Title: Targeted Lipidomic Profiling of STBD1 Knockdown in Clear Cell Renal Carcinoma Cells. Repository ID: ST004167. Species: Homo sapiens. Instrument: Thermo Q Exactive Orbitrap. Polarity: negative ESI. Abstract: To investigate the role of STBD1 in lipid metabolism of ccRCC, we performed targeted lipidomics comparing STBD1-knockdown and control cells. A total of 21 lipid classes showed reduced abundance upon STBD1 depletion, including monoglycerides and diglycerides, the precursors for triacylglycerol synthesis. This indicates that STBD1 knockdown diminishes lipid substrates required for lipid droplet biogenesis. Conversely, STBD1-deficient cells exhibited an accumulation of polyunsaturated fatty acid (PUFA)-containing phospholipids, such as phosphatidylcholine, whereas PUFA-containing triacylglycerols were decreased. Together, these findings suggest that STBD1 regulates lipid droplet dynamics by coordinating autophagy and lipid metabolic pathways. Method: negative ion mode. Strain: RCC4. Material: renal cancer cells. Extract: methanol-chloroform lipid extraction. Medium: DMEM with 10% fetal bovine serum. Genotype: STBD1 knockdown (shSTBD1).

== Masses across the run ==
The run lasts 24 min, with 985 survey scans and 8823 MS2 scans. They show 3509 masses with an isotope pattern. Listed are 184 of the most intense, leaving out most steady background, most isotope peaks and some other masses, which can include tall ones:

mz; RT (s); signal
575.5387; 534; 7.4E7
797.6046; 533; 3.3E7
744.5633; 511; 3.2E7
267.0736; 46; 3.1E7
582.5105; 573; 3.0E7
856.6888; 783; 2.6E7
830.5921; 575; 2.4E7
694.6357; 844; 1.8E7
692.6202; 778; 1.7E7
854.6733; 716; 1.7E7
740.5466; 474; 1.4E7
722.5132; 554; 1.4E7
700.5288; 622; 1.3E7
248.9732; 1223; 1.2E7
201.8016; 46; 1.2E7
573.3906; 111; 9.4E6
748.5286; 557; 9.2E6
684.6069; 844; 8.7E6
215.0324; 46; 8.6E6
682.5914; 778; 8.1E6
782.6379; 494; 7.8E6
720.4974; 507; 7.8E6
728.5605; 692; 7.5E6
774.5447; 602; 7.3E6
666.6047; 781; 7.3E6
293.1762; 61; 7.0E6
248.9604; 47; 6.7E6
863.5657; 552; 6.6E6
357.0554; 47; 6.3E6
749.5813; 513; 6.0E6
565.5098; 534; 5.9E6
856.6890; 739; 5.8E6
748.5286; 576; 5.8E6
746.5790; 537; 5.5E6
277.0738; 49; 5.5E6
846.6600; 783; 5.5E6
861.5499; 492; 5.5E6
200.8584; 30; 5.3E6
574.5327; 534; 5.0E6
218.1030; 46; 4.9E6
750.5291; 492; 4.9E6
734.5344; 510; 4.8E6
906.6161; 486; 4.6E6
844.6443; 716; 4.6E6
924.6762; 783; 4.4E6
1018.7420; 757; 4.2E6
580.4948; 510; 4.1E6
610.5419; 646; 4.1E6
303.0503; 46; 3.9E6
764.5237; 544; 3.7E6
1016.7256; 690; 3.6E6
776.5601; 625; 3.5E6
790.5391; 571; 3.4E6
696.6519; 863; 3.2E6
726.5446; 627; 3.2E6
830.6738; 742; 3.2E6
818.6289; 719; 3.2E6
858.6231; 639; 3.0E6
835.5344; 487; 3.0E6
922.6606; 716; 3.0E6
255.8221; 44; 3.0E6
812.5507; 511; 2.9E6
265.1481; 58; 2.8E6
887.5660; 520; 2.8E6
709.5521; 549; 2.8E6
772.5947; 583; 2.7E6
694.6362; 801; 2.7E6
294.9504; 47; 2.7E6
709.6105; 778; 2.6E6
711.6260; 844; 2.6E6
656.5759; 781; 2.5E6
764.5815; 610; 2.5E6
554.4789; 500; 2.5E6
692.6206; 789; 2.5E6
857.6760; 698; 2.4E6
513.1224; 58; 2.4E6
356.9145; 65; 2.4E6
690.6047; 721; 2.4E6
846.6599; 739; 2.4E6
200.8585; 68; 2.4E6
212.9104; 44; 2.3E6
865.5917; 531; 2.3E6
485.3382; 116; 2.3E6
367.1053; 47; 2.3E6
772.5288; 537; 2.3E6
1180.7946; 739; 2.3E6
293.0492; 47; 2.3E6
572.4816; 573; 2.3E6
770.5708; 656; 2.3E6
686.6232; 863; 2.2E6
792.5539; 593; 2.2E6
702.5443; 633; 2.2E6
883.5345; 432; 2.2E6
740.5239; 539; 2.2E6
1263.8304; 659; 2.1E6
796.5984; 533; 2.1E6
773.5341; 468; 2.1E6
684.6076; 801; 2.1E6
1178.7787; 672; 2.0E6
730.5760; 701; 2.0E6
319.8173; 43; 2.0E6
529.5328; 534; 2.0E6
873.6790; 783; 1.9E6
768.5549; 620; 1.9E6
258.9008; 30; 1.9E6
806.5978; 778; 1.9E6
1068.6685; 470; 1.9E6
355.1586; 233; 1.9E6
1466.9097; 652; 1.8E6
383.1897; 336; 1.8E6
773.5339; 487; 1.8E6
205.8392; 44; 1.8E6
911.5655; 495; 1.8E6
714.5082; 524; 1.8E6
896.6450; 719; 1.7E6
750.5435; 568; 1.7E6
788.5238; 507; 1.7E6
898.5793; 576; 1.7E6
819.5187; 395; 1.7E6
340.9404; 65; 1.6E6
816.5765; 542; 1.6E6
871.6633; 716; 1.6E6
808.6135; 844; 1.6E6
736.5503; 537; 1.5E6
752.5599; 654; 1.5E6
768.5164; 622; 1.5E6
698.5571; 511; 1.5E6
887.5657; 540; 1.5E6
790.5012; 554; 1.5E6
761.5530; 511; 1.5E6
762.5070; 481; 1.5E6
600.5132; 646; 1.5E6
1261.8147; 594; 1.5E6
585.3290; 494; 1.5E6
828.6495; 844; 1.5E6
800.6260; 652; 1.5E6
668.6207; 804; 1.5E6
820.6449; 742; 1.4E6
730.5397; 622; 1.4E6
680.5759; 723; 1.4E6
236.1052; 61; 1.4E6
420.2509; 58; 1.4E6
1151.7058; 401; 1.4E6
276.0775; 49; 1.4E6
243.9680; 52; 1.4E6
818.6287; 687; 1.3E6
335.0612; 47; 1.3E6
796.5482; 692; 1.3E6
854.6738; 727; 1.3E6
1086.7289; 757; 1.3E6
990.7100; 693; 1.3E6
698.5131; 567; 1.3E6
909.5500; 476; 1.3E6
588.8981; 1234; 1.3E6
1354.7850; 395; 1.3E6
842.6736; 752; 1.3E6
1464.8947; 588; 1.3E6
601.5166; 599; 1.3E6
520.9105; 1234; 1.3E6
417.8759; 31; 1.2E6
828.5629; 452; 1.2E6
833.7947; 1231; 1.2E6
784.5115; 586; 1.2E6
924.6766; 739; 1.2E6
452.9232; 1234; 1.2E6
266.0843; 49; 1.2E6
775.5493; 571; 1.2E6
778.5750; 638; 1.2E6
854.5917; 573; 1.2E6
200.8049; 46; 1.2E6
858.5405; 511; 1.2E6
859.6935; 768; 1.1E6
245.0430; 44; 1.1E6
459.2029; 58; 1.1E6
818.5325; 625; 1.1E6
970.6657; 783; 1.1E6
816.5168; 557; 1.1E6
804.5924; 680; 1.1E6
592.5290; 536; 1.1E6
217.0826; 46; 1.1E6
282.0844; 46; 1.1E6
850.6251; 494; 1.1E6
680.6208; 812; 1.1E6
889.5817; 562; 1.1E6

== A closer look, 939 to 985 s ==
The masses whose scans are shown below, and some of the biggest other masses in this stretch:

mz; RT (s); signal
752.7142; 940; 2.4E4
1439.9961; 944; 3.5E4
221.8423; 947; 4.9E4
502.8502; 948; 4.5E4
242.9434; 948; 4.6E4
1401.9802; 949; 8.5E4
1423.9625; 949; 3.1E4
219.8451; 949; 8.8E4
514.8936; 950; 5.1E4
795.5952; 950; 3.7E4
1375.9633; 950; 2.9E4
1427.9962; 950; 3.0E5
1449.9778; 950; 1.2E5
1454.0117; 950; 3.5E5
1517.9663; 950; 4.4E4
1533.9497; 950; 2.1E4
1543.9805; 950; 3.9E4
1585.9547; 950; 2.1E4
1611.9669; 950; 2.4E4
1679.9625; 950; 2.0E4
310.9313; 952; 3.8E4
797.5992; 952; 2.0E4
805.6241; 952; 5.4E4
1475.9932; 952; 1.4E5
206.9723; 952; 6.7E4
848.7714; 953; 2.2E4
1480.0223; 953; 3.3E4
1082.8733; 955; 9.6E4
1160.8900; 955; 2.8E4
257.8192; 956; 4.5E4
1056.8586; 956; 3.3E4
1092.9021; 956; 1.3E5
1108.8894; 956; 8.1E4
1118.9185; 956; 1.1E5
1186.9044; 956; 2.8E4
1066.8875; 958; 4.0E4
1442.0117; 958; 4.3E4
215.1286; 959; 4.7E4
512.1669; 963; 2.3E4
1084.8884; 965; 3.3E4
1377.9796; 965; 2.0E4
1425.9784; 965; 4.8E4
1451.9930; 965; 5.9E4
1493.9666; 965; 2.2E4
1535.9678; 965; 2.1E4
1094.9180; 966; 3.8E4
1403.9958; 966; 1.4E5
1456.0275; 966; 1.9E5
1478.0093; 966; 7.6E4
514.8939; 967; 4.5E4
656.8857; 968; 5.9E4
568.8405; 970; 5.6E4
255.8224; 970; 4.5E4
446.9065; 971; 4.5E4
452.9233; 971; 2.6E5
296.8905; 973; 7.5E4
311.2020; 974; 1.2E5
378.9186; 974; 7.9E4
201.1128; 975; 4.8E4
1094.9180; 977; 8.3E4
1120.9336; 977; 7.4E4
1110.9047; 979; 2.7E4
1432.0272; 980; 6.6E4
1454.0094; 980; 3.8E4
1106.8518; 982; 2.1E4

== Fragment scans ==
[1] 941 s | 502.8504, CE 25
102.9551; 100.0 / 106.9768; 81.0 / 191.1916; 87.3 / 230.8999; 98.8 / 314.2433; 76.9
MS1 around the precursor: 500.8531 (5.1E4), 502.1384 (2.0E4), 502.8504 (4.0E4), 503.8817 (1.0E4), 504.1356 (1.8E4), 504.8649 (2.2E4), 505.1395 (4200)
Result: Reads as inorganic or metal-containing ion. (p = 0.65)

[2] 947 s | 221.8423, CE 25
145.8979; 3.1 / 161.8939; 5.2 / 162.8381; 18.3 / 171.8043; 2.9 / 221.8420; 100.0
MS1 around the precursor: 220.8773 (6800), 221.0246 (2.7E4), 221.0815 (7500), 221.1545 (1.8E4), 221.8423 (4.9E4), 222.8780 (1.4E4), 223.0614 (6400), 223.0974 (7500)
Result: Reads as inorganic or metal-containing ion. (p = 0.80)

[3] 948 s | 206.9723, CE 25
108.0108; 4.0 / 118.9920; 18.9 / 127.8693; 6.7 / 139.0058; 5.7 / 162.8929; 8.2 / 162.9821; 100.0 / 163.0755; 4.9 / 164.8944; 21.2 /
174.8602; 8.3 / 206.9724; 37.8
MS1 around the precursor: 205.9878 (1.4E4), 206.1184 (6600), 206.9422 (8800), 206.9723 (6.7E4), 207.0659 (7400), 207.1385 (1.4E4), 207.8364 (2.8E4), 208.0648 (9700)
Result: Reads as inorganic or metal-containing ion. (p = 0.80)

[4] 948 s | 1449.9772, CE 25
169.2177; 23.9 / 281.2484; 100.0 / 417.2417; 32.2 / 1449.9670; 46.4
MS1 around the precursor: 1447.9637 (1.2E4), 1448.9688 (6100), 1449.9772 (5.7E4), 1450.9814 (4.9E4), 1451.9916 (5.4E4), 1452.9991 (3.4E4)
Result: A weak lead: CL 70:4, C79H146O17P2, [M+Na-2H]-. This ion alone may not settle the call. (p = 0.66).
Annotated peaks: 281.2484: C18H33O2-; 1449.9670: C79H144NaO17P2- precursor

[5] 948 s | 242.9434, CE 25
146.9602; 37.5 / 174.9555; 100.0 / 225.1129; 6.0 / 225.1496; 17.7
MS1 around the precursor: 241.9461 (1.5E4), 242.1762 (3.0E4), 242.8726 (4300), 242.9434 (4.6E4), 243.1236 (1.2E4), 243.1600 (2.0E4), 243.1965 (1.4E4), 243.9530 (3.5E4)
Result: Reads as inorganic or metal-containing ion. (p = 0.80) The spectrum may be mixed.

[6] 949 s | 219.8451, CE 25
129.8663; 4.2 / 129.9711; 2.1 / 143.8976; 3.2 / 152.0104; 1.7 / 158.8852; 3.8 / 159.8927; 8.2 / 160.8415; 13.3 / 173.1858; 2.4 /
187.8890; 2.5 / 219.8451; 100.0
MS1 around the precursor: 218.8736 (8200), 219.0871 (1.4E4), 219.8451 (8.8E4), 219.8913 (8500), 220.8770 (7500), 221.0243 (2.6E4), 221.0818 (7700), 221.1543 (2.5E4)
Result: Reads as inorganic or metal-containing ion. (p = 0.80)

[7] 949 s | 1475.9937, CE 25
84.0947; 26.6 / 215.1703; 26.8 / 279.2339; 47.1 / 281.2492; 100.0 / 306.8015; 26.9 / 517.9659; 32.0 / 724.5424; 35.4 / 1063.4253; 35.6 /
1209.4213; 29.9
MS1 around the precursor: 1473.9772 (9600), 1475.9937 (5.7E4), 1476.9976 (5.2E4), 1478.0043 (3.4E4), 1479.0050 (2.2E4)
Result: Tentative composition C81H146NaO17P2-. This ion alone may not settle the call.

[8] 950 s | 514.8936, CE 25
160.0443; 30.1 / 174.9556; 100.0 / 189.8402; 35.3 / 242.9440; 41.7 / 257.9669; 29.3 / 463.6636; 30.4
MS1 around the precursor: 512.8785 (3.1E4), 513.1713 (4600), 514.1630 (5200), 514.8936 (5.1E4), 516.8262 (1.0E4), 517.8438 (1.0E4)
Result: Reads as inorganic or metal-containing ion. (p = 0.65)

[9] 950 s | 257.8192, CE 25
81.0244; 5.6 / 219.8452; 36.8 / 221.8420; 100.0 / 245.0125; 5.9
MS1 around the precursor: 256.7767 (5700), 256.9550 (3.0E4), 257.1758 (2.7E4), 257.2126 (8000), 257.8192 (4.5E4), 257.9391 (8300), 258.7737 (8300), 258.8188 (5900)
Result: Reads as inorganic or metal-containing ion. (p = 0.65)

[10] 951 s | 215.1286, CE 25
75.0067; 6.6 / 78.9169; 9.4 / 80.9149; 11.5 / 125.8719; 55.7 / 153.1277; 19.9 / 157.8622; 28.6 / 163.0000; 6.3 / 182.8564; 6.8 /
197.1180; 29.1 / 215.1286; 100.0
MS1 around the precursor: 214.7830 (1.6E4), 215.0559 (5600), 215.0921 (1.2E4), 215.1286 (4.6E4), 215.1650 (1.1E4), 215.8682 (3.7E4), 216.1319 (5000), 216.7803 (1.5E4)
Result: Ion C11H19O4-, likely [M-H]- of C11H20O4; structure open.

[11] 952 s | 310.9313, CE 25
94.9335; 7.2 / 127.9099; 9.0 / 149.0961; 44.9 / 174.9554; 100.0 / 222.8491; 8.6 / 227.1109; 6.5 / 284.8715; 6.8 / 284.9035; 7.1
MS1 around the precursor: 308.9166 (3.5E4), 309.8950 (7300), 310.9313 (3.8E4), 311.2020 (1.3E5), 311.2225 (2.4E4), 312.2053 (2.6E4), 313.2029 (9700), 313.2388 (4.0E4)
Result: Reads as inorganic or metal-containing ion. (p = 0.65) The spectrum may be mixed.

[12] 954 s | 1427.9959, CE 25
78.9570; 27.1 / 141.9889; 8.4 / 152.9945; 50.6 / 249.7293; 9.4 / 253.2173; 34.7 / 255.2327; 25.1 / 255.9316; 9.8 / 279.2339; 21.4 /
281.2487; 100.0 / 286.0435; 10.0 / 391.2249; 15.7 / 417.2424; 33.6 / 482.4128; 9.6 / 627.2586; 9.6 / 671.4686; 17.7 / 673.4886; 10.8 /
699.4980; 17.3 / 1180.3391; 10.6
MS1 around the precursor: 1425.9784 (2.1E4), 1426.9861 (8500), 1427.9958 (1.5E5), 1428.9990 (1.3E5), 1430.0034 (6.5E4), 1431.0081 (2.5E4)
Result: Elutes with scan 4, and together they fit one molecule, C79H146O17P2, as [M+Na-2H]- there and [M-H]- here. A weak lead: CL 70:4, C79H146O17P2, [M-H]-. This scan alone may not settle the call. (p = 0.68).
Annotated peaks: 253.2173: C16H29O2-; 255.2327: C16H31O2-; 281.2487: C18H33O2-; 391.2249: C19H36O6P-; 417.2424: C28H33O3-

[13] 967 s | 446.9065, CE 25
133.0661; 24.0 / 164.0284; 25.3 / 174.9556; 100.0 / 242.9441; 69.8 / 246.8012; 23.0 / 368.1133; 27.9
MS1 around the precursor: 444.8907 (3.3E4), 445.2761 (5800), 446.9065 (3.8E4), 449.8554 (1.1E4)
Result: Reads as inorganic or metal-containing ion. (p = 0.65)

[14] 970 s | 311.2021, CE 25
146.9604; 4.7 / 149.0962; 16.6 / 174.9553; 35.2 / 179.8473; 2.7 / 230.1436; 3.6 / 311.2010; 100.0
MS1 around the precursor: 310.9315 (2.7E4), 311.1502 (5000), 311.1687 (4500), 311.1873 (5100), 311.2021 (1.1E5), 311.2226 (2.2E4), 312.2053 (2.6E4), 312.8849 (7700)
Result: Tentative composition C21H27O2-.

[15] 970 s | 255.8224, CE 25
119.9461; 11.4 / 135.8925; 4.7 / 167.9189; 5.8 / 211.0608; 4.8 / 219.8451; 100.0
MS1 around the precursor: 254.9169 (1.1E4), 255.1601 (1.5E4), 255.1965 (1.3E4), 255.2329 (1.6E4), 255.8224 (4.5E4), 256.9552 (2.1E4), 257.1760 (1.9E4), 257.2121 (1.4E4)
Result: Reads as inorganic or metal-containing ion. (p = 0.65)

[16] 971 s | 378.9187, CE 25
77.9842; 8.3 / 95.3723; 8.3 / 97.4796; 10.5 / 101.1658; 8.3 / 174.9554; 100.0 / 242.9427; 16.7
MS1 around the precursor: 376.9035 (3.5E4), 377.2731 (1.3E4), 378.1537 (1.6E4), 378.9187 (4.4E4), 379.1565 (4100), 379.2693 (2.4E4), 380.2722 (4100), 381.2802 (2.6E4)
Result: Reads as inorganic or metal-containing ion. This scan alone may not settle the call. (p = 0.78)

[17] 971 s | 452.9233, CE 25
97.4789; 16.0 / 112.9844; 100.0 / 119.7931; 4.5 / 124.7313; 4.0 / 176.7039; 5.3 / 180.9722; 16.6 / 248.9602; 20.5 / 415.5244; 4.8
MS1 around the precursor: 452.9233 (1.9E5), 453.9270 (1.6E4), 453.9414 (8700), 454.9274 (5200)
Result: Reads as inorganic or metal-containing ion. (p = 0.80)

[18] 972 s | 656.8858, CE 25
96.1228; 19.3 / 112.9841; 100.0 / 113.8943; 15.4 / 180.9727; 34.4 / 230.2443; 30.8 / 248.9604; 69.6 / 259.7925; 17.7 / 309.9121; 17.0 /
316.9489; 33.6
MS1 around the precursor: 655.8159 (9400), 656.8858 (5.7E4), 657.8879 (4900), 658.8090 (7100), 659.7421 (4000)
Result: Reads as inorganic or metal-containing ion. (p = 0.80)

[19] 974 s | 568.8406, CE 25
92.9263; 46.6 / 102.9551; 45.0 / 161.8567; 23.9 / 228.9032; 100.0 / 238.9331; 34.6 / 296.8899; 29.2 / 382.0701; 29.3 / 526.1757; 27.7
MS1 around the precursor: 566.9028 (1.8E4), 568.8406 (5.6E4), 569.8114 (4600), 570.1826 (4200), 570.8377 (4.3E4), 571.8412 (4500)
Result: Reads as inorganic or metal-containing ion. (p = 0.80)

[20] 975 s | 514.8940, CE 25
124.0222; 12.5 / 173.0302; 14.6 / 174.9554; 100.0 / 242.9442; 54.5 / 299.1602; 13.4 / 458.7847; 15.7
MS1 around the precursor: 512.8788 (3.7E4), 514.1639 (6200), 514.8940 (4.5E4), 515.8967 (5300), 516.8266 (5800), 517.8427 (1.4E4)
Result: Reads as inorganic or metal-containing ion. (p = 0.65)

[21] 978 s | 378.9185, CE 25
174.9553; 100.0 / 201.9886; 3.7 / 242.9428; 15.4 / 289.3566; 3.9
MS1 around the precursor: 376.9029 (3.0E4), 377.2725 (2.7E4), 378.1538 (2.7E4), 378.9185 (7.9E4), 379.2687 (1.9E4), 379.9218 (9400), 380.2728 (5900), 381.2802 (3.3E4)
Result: Reads as inorganic or metal-containing ion. (p = 0.65)

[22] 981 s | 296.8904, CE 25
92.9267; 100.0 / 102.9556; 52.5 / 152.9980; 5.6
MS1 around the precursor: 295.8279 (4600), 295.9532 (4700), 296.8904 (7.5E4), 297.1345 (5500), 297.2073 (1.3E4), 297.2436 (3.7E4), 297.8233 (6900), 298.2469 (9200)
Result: Likely salt cluster ion: C3H3O6Cl2Na4-. (p = 0.94)

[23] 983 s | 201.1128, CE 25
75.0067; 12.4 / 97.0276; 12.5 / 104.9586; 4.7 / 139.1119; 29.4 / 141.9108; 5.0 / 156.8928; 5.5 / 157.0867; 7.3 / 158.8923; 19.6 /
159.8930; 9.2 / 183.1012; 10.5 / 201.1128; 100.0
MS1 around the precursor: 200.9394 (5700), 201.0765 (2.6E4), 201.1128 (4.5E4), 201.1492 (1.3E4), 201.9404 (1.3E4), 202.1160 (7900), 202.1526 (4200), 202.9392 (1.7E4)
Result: Tentative composition C10H17O4-. This scan alone may not settle the call.

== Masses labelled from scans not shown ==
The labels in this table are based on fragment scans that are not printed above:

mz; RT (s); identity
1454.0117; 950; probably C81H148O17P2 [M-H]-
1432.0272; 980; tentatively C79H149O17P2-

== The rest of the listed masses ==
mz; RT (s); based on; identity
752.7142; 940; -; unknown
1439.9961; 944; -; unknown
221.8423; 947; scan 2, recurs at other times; probably an inorganic or metal-containing ion (perhaps background, or a peak's tail)
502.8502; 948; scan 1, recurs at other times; probably an inorganic or metal-containing ion (perhaps background, or a peak's tail)
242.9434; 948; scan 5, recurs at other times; probably an inorganic or metal-containing ion (perhaps background, or a peak's tail)
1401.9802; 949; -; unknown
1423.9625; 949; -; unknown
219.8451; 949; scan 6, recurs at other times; probably an inorganic or metal-containing ion (perhaps background, or a peak's tail)
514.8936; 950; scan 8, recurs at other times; probably an inorganic or metal-containing ion (perhaps background, or a peak's tail)
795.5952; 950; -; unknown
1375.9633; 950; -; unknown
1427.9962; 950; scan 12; tentatively CL 70:4, C79H146O17P2 [M-H]-
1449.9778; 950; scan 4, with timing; probably [M+Na-2H]- of the molecule that gives 1427.9962 (tentatively CL 70:4)
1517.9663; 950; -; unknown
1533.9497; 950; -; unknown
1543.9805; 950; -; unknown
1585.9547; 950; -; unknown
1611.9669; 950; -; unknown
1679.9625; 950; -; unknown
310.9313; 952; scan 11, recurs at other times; probably an inorganic or metal-containing ion (perhaps background, or a peak's tail)
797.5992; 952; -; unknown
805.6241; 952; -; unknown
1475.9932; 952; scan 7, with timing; probably [M+Na-2H]- of the molecule that gives 1454.0117 (C81H148O17P2)
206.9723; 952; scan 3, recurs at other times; probably an inorganic or metal-containing ion (perhaps background, or a peak's tail)
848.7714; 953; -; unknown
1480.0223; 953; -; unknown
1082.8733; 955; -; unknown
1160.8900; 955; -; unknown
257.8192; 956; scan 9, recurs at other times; probably an inorganic or metal-containing ion (perhaps background, or a peak's tail)
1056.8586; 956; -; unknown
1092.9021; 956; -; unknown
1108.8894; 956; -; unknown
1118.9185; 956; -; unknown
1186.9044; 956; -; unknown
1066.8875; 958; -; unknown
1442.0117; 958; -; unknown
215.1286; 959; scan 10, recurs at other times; probably C11H20O4 [M-H]- (perhaps background, or a peak's tail)
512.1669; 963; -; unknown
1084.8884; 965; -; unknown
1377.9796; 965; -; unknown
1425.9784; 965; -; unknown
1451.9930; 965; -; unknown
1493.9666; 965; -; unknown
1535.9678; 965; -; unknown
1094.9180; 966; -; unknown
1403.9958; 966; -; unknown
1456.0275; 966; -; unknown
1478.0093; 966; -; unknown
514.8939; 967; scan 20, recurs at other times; probably an inorganic or metal-containing ion (perhaps background, or a peak's tail)
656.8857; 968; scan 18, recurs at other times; probably an inorganic or metal-containing ion (perhaps background, or a peak's tail)
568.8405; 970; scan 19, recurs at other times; probably an inorganic or metal-containing ion (perhaps background, or a peak's tail)
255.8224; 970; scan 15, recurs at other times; probably an inorganic or metal-containing ion (perhaps background, or a peak's tail)
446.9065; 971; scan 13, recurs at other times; probably an inorganic or metal-containing ion (perhaps background, or a peak's tail)
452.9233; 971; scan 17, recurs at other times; probably an inorganic or metal-containing ion (perhaps background, or a peak's tail)
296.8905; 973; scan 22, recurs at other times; probably a salt cluster ion (perhaps background, or a peak's tail)
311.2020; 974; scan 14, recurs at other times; tentatively C21H27O2- (perhaps background, or a peak's tail)
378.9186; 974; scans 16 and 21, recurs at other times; probably an inorganic or metal-containing ion (perhaps background, or a peak's tail)
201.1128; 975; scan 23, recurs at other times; tentatively C10H17O4- (perhaps background, or a peak's tail)
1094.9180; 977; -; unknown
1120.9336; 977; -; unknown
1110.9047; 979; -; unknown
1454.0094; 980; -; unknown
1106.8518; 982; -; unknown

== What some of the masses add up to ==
- At 950 s, 2 masses probably come from one molecule, tentatively CL 70:4 (C79H146O17P2): 1427.9962 [M-H]- and 1449.9778 [M+Na-2H]-.
- At 950 s, 2 masses probably come from one molecule, C81H148O17P2: 1454.0117 [M-H]- and 1475.9932 [M+Na-2H]-.